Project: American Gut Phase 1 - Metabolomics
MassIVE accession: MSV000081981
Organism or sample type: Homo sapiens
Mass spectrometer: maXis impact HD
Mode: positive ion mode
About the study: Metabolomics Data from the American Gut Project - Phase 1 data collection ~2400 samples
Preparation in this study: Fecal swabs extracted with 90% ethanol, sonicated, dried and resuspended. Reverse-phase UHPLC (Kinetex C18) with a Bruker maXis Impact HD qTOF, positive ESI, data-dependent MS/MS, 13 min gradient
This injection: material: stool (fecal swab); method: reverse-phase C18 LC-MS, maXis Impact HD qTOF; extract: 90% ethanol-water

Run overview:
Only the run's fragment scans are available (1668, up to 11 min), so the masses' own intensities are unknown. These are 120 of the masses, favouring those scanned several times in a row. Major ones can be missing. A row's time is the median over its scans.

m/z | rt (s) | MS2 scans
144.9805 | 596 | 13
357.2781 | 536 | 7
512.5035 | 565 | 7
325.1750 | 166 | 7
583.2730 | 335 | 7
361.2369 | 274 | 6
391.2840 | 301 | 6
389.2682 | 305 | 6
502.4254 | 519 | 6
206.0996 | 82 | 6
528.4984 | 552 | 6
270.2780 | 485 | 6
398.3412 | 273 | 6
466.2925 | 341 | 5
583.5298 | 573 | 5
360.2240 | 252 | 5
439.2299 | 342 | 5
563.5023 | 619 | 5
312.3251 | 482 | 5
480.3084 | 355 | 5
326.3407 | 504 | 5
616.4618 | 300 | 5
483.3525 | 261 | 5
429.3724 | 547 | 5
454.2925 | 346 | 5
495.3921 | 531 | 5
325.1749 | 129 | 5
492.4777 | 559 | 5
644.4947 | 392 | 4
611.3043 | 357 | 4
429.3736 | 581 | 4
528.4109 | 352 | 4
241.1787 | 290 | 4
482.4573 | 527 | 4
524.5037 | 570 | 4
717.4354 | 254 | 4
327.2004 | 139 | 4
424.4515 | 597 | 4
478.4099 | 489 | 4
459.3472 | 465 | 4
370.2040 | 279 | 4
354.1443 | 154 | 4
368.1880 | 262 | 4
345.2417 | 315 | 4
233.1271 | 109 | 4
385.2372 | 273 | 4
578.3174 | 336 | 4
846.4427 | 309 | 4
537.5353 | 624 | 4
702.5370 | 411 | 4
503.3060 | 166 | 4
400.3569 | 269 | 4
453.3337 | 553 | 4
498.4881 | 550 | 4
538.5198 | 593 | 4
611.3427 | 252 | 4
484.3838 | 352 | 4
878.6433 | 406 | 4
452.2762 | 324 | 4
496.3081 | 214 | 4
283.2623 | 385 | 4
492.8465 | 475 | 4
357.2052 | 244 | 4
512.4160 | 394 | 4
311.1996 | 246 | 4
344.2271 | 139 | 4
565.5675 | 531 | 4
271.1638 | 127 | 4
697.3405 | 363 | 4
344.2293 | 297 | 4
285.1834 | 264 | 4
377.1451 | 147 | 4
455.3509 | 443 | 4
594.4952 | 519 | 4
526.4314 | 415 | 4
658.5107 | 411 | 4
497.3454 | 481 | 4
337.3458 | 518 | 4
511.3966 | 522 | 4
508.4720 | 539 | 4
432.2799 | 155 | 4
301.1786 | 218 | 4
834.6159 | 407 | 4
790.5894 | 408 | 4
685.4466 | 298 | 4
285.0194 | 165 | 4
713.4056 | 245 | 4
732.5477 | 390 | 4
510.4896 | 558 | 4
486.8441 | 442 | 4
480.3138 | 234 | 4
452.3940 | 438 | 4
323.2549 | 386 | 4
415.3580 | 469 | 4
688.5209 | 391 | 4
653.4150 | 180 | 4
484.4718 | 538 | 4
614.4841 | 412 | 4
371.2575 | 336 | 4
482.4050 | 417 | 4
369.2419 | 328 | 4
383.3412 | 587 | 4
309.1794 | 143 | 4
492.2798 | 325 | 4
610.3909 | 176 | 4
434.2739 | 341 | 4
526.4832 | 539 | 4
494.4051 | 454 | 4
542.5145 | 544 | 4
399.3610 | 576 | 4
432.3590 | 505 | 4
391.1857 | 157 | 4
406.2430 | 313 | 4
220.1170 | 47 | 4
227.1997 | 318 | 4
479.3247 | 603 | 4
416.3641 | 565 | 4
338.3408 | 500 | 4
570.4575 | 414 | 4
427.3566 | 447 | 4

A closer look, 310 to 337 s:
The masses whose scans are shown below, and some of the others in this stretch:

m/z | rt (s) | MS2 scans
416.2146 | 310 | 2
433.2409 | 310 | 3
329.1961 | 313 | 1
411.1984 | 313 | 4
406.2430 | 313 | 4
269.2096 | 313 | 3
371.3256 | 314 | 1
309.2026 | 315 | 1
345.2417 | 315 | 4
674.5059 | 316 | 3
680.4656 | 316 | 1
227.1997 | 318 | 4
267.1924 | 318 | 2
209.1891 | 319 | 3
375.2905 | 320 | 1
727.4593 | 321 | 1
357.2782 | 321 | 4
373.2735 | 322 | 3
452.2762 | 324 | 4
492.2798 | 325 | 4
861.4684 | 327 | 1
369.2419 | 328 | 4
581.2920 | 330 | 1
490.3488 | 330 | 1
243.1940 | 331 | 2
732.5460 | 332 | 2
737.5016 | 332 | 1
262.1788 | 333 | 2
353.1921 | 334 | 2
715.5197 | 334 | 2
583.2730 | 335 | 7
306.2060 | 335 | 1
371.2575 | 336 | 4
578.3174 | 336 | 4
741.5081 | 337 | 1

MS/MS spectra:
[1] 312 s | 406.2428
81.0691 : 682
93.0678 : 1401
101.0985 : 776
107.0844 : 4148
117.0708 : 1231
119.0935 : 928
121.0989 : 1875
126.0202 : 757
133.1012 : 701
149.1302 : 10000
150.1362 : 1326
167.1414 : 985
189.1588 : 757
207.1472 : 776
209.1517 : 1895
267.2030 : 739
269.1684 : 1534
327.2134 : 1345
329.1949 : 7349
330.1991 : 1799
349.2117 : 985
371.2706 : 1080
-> Tentative composition C19H36NO8+. A better scan would help confirm this. Some main peaks are unassigned, so the spectrum may be mixed.

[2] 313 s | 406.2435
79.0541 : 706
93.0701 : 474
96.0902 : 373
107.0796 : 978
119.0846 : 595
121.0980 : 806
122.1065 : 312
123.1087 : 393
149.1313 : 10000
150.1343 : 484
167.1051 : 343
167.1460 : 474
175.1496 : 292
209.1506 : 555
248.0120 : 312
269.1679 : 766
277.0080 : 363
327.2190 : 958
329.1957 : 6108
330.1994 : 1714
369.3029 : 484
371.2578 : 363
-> Tentative composition C19H36NO8+. A better scan would help confirm this. Confidence 0.83.
Fragment ions: 79.0541: C6H7+ | 93.0701: C7H9+ | 119.0846: C9H11+ | 149.1313: C11H17+ | 329.1957: C17H29O6+ (C2H7NO2 lost)

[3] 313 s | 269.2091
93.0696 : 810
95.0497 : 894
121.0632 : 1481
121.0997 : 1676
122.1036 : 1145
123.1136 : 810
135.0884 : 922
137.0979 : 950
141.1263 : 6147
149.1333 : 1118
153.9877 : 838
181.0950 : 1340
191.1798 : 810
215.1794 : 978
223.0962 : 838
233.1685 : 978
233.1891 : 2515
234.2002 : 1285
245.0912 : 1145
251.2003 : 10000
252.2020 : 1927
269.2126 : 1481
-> The ion is C16H29O3+. A better scan would help confirm this. Confidence 0.92.
Fragment ions: 93.0696: C7H9+ | 95.0497: C6H7O+ | 141.1263: C9H17O+ | 191.1798: C14H23+ (C2H6O3 lost) | 215.1794: C16H23+ (3 H2O lost) | 233.1891: C16H25O+ (2 H2O lost) | 251.2003: C16H27O2+ (H2O lost) | 269.2126: precursor
Ranked candidates for C16H28O3 [M+H]+: Pseudopyronine A, CCCCCCC1=C(O)CC(CCCCC)OC1=O: 8% | 4-hydroxy-2-undecyl-2,3-dihydropyran-6-one, CCCCCCCCCCCC1CC(O)=CC(=O)O1: 8% | none of these: 84%

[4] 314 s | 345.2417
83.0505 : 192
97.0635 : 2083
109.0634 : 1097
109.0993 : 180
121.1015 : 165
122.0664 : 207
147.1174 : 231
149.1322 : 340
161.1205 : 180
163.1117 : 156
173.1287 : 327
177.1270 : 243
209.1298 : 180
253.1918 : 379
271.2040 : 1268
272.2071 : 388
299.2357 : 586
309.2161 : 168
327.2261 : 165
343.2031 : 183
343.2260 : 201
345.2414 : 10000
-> The ion is C22H33O3+. A better scan would help confirm this.

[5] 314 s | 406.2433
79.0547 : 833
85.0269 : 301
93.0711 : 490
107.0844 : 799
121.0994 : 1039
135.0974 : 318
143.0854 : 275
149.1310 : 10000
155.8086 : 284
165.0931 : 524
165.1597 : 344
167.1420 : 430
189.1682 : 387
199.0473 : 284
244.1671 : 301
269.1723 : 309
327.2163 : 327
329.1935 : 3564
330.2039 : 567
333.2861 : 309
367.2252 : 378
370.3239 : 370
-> Tentative composition C19H36NO8+. A better scan would help confirm this.

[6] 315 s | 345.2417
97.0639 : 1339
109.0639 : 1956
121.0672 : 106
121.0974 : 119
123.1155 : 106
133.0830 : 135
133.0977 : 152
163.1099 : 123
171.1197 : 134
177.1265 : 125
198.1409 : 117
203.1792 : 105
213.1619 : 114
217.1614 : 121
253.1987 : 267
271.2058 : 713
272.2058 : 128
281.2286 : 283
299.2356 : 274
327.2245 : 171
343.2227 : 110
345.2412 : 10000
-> The ion is C22H33O3+. Confidence 0.98. Likely class: Steroids and steroid derivatives. A better scan would help confirm this.
Fragment ions: 97.0639: C6H9O+ | 109.0639: C7H9O+ | 177.1265: C12H17O+ | 203.1792: C15H23+ | 271.2058: C19H27O+ (C3H6O2 lost) | 299.2356: C21H31O+ (CH2O2 lost) | 345.2412: precursor
Ranked candidates for C22H32O3 [M+H]+: 3-oxo-23,24-bisnor-4-cholenoate, CC(C(=O)O)C1CCC2C3CCC4=CC(=O)CCC4(C)C3CCC12C: 9% | CC12CCC(=O)C=C1CCC1(C)C2CCC2(C)C(C(=O)CO)CCC21: 6% | CC12CCC(=O)C=C1CCC1C2CCC2(C)C1CCC21CCC(O)O1: 5% | Testosterone propionate, CCC(=O)OC1CCC2C3CCC4=CC(=O)CCC4(C)C3CCC12C: 5% | none of these: 75%

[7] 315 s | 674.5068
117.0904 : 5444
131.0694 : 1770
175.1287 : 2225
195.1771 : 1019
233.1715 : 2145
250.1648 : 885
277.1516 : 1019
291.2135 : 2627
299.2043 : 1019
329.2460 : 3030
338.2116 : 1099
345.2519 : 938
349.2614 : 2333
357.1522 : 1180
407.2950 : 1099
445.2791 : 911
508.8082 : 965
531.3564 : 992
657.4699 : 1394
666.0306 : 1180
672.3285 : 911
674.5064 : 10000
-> Tentative composition C33H72NO12+. A better scan would help confirm this.

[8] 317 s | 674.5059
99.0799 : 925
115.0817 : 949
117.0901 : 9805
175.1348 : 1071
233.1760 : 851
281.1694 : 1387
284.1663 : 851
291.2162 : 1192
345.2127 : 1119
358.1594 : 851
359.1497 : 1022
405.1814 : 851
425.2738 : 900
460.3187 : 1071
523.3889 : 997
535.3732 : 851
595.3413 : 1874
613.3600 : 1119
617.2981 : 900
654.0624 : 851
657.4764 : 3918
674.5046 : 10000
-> Tentatively PPG (11), CC(O)COC(C)COC(C)COC(C)COC(C)COC(C)COC(C)COC(C)COC(C)COC(C)COC(C)CO (C33H68O12, [M+NH4]+). A better scan would help confirm this. Confidence 0.56.
Fragment ions: 99.0799: C6H11O+ | 117.0901: C6H13O2+ | 175.1348: C12H17N+• | 291.2162: C15H31O5+ | 657.4764: C33H69O12+ (NH3 lost) | 674.5046: precursor
Ranked candidates for C33H68O12 [M+NH4]+: PPG (11), CC(O)COC(C)COC(C)COC(C)COC(C)COC(C)COC(C)COC(C)COC(C)COC(C)COC(C)CO: 56% | none of these: 44%

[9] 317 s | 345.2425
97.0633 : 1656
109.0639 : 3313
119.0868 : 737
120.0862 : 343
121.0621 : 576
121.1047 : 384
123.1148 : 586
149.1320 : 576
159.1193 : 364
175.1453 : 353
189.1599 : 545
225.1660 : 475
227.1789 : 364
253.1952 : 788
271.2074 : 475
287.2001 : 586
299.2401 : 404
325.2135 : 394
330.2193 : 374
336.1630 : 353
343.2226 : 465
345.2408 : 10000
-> The ion is C22H33O3+.

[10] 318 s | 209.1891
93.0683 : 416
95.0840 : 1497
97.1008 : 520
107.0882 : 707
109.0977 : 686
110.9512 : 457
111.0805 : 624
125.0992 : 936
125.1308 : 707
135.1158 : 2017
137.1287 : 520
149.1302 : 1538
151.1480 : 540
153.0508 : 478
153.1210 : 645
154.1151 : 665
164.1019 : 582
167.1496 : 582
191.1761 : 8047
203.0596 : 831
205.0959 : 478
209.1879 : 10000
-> Fragments with one fitting formula: 151.1480 C11H19+, 135.1158 C10H15+, 111.0805 C7H11O+, 97.1008 C7H13+. No confident formula. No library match.

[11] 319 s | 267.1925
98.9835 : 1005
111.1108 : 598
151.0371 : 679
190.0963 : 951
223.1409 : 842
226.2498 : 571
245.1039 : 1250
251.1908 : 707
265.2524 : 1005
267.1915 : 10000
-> The ion is C14H28NaO3+. This ion alone may not settle the call.

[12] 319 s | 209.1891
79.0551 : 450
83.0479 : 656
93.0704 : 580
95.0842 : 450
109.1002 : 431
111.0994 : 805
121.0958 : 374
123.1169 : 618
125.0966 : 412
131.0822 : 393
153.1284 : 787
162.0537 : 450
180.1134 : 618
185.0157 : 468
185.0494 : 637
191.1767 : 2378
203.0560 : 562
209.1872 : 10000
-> Fragments with one fitting formula: 125.0966 C8H13O+, 123.1169 C9H15+, 109.1002 C8H13+, 93.0704 C7H9+, 79.0551 C6H7+. No confident formula. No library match.

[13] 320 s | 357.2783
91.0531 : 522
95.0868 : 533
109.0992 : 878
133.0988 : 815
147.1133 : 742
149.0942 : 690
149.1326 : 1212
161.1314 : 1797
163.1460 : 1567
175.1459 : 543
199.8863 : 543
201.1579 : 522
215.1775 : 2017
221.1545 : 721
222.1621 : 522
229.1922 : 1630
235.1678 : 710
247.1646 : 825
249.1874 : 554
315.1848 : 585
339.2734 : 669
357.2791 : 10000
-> Tentative composition C24H37O2+.

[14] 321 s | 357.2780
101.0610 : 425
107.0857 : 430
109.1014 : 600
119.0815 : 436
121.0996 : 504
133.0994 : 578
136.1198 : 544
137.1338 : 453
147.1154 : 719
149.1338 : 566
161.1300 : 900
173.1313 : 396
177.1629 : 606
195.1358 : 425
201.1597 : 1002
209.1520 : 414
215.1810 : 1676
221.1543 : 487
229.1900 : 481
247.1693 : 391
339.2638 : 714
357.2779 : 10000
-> The ion is C24H37O2+.

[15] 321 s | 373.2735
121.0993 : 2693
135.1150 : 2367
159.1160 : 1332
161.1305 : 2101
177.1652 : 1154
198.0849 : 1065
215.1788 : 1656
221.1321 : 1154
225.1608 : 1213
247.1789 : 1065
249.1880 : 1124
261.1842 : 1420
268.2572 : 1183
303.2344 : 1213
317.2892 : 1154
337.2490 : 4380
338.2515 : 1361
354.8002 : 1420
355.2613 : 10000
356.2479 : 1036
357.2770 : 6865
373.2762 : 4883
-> The ion is C24H37O3+.

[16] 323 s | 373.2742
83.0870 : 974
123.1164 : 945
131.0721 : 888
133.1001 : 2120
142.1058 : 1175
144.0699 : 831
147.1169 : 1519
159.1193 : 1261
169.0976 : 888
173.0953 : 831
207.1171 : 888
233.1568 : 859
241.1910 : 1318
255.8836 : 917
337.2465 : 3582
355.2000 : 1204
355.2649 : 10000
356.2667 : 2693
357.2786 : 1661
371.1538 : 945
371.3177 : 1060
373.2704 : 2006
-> The ion is C24H37O3+.

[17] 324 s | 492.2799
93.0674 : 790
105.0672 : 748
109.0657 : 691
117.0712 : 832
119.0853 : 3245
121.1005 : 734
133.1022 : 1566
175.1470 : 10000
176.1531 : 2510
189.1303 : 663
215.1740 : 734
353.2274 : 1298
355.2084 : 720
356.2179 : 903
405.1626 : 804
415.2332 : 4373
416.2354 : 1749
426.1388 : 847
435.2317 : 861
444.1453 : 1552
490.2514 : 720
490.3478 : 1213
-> Likely formula C23H38O10 ([M+NH4]+, ion C23H42NO10+). A better scan would help confirm this. Confidence 0.87.
Fragment ions: 119.0853: C9H11+ | 121.1005: C9H13+ | 175.1470: C13H19+ | 415.2332: C21H35O8+ (C2H7NO2 lost)

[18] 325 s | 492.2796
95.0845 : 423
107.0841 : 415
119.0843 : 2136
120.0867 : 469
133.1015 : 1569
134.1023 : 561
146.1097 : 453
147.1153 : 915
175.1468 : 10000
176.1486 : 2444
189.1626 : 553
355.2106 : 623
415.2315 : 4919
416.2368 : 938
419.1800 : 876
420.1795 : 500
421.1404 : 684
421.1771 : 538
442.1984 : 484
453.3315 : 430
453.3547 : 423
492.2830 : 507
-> Likely formula C23H38O10 ([M+NH4]+, ion C23H42NO10+). A better scan would help confirm this. Confidence 0.87.
Fragment ions: 95.0845: C7H11+ | 133.1015: C10H13+ | 175.1468: C13H19+ | 189.1626: C14H21+ | 355.2106: C19H31O6+ | 415.2315: C21H35O8+ (C2H7NO2 lost) | 492.2830: precursor

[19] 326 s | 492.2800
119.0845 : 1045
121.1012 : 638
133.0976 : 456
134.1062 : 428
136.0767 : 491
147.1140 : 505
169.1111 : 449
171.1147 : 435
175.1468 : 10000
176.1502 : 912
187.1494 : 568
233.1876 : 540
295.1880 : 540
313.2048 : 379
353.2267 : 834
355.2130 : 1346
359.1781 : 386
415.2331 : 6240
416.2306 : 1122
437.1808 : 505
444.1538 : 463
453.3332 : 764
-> Likely formula C23H38O10 ([M+NH4]+, ion C23H42NO10+). A better scan would help confirm this. Confidence 0.87.
Fragment ions: 119.0845: C9H11+ | 121.1012: C9H13+ | 175.1468: C13H19+ | 295.1880: C17H27O4+ | 415.2331: C21H35O8+ (C2H7NO2 lost)

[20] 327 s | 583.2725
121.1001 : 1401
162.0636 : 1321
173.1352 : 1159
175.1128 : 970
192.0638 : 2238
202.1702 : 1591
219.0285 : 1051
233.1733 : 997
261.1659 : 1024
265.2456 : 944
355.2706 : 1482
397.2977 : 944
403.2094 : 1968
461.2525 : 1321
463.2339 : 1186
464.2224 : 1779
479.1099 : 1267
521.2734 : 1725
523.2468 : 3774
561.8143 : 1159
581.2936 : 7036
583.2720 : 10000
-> Tentative composition C27H44NaO12+. A better scan would help confirm this.

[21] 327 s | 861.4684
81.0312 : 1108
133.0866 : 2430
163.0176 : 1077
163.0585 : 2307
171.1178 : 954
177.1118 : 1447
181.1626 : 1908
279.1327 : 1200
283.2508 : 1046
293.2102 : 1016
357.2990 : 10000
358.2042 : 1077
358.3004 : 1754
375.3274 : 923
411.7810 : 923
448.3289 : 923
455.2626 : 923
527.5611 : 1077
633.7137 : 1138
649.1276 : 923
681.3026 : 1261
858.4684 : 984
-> Fragments with one fitting formula: 133.0866 C6H13O3+. Often a marker: 133.0866 (polyethylene glycol unit); isomers are possible. No confident formula. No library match.

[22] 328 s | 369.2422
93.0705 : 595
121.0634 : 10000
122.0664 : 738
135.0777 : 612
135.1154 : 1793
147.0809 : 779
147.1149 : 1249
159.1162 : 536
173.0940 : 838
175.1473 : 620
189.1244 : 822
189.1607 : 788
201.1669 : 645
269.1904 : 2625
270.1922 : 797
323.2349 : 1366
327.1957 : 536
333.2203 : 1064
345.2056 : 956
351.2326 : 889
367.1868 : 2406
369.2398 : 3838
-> Tentative composition C24H33O3+. A better scan would help confirm this.

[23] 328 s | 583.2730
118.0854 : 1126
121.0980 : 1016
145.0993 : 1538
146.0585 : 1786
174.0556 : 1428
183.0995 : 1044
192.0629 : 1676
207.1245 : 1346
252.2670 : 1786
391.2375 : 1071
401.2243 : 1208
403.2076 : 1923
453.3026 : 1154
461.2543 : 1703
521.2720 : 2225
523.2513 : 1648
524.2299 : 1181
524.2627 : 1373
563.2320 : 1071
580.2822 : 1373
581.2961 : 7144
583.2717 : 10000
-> Tentative composition C27H44NaO12+. A better scan would help confirm this.

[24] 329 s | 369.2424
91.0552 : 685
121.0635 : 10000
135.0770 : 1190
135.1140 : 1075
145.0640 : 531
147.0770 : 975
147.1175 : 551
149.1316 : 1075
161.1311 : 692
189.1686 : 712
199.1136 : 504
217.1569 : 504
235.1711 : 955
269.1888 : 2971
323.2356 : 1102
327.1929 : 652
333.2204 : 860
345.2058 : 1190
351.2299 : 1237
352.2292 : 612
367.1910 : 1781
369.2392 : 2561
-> Tentative composition C24H33O3+. A better scan would help confirm this.

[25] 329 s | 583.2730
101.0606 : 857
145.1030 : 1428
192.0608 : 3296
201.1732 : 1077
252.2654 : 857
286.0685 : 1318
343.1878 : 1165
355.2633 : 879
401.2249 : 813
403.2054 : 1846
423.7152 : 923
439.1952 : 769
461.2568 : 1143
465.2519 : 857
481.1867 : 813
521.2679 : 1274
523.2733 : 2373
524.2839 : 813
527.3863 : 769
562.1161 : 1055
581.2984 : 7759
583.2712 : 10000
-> Tentative composition C27H44NaO12+. A better scan would help confirm this.

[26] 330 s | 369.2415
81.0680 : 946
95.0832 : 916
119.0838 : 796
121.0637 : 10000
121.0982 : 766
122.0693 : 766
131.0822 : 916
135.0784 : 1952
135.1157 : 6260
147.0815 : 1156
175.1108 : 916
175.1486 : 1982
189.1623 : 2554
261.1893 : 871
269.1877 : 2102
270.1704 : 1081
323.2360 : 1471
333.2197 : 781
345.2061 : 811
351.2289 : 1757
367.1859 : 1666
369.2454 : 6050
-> Mass differences fit H2O to 351.2289, CH2O2 to 323.2360. Fragments with one fitting formula: 135.1157 C10H15+. Ranked ion formulas (unconfirmed): C22H34NaO3+, score 0.35. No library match.

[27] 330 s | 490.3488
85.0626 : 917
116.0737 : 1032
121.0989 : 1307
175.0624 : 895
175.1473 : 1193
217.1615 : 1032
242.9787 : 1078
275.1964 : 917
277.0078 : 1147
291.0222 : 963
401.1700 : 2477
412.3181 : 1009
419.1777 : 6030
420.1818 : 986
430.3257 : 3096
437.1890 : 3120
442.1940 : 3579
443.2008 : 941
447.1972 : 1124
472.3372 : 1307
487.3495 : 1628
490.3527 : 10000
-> Tentative composition C27H49NNaO5+. This ion alone may not settle the call. Some main peaks are unassigned, so the spectrum may be mixed.

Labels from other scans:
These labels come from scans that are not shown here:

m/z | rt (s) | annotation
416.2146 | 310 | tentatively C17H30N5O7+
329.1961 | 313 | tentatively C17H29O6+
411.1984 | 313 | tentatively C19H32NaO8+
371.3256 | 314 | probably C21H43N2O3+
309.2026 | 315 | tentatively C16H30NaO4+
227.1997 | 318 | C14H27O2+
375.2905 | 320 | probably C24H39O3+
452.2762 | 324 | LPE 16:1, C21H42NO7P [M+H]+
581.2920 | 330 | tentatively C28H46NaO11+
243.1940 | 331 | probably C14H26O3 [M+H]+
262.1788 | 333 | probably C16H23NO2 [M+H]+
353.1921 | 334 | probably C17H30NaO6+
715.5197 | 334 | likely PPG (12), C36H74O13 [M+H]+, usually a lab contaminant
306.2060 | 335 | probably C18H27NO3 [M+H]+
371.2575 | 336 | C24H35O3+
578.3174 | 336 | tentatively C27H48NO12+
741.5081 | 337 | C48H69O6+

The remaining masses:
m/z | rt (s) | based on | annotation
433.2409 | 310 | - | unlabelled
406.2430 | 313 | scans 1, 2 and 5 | tentatively C19H36NO8+ (the spectrum may be mixed)
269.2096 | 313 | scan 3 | probably C16H29O3+
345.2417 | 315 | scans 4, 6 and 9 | probably C22H33O3+
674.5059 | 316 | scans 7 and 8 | tentatively PPG (11), C33H68O12 [M+NH4]+, usually a lab contaminant
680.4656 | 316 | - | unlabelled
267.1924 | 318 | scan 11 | probably C14H28NaO3+
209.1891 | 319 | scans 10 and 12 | unlabelled
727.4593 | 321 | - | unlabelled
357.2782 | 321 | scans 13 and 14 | tentatively C24H37O2+
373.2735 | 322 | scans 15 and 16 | probably C24H37O3+
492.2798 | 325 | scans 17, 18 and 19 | probably C23H38O10 [M+NH4]+
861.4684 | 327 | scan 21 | unlabelled
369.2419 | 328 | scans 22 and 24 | tentatively C24H33O3+
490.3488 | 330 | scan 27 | tentatively C27H49NNaO5+ (the spectrum may be mixed)
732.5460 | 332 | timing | probably [M+NH4]+ of the molecule that gives 715.5197 (likely PPG (12)), usually a lab contaminant
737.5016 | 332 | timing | probably [M+Na]+ of the molecule that gives 715.5197 (likely PPG (12)), usually a lab contaminant
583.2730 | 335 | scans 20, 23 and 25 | tentatively C27H44NaO12+

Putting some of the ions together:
- At 334 s, 3 masses probably come from one molecule, likely PPG (12) (C36H74O13), usually a lab contaminant: 715.5197 [M+H]+, 737.5016 [M+Na]+ and 732.5460 [M+NH4]+.